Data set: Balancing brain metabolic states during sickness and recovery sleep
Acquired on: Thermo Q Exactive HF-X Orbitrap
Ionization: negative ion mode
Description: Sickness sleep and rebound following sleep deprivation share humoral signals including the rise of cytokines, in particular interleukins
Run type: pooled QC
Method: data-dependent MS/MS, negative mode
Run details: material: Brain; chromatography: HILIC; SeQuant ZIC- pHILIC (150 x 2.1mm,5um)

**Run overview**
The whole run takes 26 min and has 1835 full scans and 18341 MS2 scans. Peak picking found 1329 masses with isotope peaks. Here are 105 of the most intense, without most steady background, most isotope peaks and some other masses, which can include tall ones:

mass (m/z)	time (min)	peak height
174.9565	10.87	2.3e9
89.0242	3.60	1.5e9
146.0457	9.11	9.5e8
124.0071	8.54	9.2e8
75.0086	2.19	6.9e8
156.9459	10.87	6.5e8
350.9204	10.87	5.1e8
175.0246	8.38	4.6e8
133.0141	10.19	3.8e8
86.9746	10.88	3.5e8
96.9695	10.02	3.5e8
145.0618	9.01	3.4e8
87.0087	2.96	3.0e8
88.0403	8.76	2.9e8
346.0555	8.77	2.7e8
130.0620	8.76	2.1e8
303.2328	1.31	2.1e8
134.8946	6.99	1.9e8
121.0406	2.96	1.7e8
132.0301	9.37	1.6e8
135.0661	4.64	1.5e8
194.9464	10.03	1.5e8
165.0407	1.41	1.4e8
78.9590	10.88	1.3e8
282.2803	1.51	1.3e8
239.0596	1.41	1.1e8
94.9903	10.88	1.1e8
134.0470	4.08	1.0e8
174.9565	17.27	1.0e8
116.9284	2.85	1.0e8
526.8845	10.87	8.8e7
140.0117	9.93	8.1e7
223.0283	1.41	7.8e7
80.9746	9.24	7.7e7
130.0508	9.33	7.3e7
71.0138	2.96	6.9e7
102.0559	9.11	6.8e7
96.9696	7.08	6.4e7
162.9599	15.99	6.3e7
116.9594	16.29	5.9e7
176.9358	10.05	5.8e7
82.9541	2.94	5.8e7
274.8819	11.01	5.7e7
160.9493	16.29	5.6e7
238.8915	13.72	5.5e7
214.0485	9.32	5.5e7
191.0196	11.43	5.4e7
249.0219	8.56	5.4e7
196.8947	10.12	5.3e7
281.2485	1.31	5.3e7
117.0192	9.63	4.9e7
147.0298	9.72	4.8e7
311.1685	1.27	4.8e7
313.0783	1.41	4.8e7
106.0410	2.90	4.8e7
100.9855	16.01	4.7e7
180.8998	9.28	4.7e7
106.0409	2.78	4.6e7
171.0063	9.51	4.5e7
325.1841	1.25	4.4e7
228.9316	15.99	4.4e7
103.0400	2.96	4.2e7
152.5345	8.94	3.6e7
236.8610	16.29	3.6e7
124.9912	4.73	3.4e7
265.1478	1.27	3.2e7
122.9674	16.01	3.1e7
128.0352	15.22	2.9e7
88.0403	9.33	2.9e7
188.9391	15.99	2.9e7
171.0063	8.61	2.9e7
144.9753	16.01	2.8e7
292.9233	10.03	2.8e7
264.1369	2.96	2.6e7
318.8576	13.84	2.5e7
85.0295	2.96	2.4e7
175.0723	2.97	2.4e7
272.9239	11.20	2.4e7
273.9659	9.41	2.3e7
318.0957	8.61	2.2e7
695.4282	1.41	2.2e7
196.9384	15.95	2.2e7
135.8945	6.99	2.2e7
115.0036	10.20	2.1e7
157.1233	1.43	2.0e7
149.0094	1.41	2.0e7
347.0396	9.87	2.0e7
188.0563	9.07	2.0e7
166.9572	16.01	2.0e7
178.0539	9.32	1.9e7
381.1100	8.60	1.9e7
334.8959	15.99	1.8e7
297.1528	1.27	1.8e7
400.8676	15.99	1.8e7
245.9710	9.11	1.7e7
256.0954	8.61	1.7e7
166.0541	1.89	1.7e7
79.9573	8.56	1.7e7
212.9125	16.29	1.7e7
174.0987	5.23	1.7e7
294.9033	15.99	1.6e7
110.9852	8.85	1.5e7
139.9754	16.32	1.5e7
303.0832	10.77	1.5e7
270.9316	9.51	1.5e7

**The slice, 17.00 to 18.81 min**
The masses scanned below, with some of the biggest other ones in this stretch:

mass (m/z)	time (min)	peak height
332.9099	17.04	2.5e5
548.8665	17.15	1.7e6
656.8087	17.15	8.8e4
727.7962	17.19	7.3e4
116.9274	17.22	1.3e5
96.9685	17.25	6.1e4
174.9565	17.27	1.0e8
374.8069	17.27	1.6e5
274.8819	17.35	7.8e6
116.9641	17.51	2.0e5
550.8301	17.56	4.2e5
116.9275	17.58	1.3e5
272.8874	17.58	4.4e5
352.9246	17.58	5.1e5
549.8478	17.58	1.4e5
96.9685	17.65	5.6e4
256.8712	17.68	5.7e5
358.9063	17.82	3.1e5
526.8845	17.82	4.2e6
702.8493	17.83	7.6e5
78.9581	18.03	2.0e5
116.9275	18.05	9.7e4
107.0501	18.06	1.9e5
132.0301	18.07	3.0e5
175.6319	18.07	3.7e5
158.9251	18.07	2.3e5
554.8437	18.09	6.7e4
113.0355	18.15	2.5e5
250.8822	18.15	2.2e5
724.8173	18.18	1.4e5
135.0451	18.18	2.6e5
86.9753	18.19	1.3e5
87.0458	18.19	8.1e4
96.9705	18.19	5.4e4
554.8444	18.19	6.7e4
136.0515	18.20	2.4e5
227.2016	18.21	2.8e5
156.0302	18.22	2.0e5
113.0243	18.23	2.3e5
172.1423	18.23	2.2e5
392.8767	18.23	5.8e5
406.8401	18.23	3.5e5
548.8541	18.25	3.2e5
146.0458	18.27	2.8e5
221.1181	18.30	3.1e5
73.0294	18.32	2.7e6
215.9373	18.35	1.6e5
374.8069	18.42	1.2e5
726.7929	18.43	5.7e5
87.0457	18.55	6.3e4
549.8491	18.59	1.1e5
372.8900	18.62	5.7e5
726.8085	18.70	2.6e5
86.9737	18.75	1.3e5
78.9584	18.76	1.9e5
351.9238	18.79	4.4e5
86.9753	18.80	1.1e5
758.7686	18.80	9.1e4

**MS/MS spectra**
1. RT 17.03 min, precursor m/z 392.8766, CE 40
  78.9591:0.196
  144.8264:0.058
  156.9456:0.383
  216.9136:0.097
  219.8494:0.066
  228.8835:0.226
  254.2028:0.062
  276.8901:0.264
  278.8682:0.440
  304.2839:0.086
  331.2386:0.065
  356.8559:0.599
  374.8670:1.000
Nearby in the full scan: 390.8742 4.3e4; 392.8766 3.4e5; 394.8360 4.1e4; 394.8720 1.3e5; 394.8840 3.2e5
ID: Likely inorganic or metal-containing ion. (p = 0.80)

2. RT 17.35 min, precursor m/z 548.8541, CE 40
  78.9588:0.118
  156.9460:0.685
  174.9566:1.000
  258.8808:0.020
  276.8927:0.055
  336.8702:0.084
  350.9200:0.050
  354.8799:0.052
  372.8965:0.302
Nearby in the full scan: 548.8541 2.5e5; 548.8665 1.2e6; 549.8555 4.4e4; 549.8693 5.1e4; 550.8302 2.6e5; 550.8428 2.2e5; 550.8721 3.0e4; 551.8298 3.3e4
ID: Likely inorganic or metal-containing ion. (p = 0.80) The spectrum may be mixed.

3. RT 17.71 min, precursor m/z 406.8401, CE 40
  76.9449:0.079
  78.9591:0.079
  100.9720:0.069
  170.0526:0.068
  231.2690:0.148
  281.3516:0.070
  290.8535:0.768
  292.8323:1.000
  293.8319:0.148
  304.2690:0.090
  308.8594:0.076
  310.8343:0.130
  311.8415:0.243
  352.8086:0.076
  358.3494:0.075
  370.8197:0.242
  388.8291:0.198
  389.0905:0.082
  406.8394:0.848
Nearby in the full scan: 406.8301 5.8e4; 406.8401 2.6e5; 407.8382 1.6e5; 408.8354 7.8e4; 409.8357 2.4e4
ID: Likely inorganic or metal-containing ion. (p = 0.80)

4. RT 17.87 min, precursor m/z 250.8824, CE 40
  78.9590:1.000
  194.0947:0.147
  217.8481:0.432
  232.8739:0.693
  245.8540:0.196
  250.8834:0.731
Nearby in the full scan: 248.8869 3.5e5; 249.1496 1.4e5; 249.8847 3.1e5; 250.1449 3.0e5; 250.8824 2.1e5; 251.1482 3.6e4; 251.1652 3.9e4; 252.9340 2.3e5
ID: Likely inorganic or metal-containing ion. (p = 0.80)

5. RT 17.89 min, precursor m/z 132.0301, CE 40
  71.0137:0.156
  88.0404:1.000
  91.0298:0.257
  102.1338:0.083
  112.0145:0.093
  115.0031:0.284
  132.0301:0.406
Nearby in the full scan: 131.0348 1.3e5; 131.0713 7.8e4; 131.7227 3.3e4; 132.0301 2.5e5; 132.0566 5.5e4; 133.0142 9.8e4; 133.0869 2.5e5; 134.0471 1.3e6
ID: The ion is C4H6NO4-. (p = 1.00). Likely class: Carboxylic acids and derivatives.
Annotated peaks:
71.0137 C3H3O2- (loss of CH3NO2)
88.0404 C3H6NO2- (loss of CO2)
115.0031 C4H3O4- (loss of NH3)
132.0301 C4H6NO4- (precursor)

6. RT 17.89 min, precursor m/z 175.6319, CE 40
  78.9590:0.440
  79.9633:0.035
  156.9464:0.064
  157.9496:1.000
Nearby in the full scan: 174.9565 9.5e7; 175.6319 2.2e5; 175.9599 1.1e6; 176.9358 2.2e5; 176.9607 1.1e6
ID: Likely inorganic or metal-containing ion. (p = 0.80) The spectrum may be mixed.

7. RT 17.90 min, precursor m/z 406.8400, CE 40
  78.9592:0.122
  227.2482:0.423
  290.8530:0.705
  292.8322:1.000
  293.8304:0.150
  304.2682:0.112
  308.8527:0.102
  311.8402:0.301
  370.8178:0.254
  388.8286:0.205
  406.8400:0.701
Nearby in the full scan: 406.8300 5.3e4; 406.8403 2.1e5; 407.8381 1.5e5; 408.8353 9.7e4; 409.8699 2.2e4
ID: Likely inorganic or metal-containing ion. (p = 0.80)

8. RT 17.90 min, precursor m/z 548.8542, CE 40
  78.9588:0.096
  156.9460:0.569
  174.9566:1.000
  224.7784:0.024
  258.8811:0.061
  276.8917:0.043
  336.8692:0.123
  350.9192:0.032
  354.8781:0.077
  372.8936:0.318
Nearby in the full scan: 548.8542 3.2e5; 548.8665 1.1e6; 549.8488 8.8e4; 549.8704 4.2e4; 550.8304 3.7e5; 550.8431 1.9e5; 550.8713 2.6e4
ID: Likely inorganic or metal-containing ion. (p = 0.80) The spectrum may be mixed.

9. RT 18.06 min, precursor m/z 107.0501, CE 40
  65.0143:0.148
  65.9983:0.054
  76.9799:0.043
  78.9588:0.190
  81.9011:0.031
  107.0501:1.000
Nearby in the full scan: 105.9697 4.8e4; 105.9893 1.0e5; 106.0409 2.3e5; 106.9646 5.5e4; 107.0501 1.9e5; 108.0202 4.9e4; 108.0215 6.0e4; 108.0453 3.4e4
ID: The ion is C7H7O-.

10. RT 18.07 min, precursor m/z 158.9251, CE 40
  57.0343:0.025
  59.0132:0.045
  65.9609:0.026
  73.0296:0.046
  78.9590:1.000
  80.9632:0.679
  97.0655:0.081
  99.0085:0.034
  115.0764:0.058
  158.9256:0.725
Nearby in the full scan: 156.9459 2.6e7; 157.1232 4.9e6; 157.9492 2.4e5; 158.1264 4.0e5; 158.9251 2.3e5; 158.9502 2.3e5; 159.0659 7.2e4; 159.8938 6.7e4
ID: Likely inorganic or metal-containing ion. (p = 0.80) The spectrum may be mixed.

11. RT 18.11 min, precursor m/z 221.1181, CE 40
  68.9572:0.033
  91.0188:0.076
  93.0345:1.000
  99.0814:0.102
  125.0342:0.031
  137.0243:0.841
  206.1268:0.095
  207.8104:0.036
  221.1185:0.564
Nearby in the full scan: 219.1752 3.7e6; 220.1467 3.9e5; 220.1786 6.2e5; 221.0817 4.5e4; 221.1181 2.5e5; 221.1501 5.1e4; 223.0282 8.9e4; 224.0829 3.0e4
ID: Tentatively Hexyl salicylate, CCCCCCOC(=O)c1ccccc1O or a related isomer (C13H18O3, [M-H]-). (p = 0.51). Likely class: Benzene and substituted derivatives.
Candidates for C13H18O3 [M-H]-, with the chance of each:
Hexyl salicylate, CCCCCCOC(=O)c1ccccc1O 41%
none of these 59%
Annotated peaks:
93.0345 C6H5O-
99.0814 C6H11O-
137.0243 C7H5O3- (loss of C6H12)
221.1185 C13H17O3- (precursor)

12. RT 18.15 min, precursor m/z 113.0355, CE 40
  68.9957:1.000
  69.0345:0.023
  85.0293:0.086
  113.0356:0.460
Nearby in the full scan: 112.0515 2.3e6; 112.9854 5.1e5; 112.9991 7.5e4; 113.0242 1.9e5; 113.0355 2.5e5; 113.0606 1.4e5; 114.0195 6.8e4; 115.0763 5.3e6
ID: Likely formula C4H6N2O2 ([M-H]-, ion C4H5N2O2-). Some main peaks are unassigned, so the spectrum may be mixed. The spectrum may be mixed.

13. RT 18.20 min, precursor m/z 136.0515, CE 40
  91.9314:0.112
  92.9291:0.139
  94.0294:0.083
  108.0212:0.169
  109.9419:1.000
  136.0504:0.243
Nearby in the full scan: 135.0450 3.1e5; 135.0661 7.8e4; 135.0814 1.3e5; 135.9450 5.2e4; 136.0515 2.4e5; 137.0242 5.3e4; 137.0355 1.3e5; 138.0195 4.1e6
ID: Precursor loses C2H4 to 108.0212. Fragments with one fitting formula: 94.0294 C5H4NO-.

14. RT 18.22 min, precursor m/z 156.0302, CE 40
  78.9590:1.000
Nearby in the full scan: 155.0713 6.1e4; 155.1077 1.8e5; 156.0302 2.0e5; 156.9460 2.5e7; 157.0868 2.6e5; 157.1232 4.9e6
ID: Tentative composition C6H6NO4-. This ion alone may not settle the call. Some main peaks are unassigned, so the spectrum may be mixed.

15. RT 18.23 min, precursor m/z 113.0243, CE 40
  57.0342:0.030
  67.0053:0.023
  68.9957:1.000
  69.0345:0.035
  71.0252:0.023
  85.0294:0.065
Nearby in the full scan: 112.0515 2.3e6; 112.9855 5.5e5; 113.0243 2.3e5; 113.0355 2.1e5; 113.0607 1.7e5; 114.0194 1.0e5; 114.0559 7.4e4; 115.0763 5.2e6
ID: Likely formula C5H6O3 ([M-H]-, ion C5H5O3-). Some main peaks are unassigned, so the spectrum may be mixed. The spectrum may be mixed.

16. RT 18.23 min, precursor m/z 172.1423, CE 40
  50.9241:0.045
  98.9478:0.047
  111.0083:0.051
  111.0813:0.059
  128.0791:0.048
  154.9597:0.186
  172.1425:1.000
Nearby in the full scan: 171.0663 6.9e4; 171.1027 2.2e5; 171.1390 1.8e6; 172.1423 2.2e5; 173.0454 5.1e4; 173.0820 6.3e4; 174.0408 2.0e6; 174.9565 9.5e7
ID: The ion is C10H19O2-. What was isolated is the M+1 isotope of that ion.

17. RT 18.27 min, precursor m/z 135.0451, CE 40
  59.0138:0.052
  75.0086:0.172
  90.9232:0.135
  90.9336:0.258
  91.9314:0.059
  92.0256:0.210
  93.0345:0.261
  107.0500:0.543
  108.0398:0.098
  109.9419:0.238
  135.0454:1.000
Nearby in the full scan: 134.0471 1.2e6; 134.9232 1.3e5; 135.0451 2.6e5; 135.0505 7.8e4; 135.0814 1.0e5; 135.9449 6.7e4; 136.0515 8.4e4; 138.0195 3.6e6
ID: Likely formula C8H8O2 ([M-H]-, ion C8H7O2-). The spectrum may be mixed.

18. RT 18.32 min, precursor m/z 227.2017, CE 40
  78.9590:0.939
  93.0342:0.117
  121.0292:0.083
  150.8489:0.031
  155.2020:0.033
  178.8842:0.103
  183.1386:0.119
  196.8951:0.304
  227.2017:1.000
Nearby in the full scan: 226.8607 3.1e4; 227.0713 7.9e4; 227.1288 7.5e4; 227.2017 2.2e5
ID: Tentative composition C14H27O2-.

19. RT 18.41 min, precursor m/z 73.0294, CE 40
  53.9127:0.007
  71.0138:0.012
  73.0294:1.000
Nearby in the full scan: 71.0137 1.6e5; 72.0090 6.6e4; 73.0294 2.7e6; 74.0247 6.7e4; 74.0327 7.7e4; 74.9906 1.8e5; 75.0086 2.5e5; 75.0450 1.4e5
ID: The ion is C3H5O2-. Possibly formed in the source.

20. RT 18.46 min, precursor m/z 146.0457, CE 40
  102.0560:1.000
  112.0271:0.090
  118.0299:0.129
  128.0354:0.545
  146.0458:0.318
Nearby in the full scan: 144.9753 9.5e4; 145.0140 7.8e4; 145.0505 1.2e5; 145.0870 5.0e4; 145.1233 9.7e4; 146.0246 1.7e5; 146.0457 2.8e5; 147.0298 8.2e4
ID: The ion is C5H8NO4-. (p = 1.00). Likely class: Carboxylic acids and derivatives.
Annotated peaks:
102.0560 C4H8NO2- (loss of CO2)
128.0354 C5H6NO3- (loss of H2O)
146.0458 C5H8NO4- (precursor)

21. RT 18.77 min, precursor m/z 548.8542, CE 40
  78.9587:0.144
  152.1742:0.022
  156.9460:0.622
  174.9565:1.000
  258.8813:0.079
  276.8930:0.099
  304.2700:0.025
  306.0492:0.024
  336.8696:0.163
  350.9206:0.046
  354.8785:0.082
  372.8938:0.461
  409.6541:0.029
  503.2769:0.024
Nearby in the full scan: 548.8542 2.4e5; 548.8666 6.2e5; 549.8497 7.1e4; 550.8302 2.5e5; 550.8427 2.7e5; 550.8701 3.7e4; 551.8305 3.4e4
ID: Likely inorganic or metal-containing ion. (p = 0.80) The spectrum may be mixed.

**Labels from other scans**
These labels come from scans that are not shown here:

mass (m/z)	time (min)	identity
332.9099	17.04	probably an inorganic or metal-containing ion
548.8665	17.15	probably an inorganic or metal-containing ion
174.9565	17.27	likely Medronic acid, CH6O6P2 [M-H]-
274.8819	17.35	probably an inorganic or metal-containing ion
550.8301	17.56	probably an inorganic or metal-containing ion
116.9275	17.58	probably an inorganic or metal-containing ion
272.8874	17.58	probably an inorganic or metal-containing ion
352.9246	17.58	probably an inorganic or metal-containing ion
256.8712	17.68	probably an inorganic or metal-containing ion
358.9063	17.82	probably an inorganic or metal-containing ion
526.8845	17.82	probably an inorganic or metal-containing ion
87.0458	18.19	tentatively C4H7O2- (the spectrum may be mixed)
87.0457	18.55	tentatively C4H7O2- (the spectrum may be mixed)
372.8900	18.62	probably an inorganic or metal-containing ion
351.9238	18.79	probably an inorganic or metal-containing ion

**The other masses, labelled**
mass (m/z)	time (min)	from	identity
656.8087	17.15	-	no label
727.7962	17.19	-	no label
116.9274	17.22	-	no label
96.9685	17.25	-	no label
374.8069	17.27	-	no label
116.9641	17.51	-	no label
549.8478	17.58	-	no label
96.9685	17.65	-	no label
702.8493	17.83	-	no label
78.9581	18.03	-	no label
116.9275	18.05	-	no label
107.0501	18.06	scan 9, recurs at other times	probably C7H7O- (perhaps background, or a peak's tail)
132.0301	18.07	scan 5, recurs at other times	C4H6NO4- (perhaps background, or a peak's tail)
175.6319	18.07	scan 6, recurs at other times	probably an inorganic or metal-containing ion (perhaps background, or a peak's tail)
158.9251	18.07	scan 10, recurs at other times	probably an inorganic or metal-containing ion (perhaps background, or a peak's tail)
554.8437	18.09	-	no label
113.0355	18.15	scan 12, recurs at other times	probably C4H6N2O2 [M-H]- (the spectrum may be mixed) (perhaps background, or a peak's tail)
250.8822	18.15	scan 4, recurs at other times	probably an inorganic or metal-containing ion (perhaps background, or a peak's tail)
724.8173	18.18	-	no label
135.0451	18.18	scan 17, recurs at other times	probably C8H8O2 [M-H]- (the spectrum may be mixed) (perhaps background, or a peak's tail)
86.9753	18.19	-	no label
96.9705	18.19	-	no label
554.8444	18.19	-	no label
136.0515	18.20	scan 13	no label
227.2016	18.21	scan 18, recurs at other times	tentatively C14H27O2- (perhaps background, or a peak's tail)
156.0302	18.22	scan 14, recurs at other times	tentatively C6H6NO4- (the spectrum may be mixed) (perhaps background, or a peak's tail)
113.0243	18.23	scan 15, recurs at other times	probably C5H6O3 [M-H]- (the spectrum may be mixed) (perhaps background, or a peak's tail)
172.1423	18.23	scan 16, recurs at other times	perhaps an isotope peak of C10H19O2- (perhaps background, or a peak's tail)
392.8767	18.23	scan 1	probably an inorganic or metal-containing ion
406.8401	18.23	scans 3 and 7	probably an inorganic or metal-containing ion
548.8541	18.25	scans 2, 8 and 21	probably an inorganic or metal-containing ion
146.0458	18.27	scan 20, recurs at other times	C5H8NO4- (perhaps background, or a peak's tail)
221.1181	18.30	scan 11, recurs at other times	tentatively Hexyl salicylate or an isomer, C13H18O3 [M-H]- (perhaps background, or a peak's tail)
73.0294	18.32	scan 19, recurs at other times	probably C3H5O2- (perhaps background, or a peak's tail)
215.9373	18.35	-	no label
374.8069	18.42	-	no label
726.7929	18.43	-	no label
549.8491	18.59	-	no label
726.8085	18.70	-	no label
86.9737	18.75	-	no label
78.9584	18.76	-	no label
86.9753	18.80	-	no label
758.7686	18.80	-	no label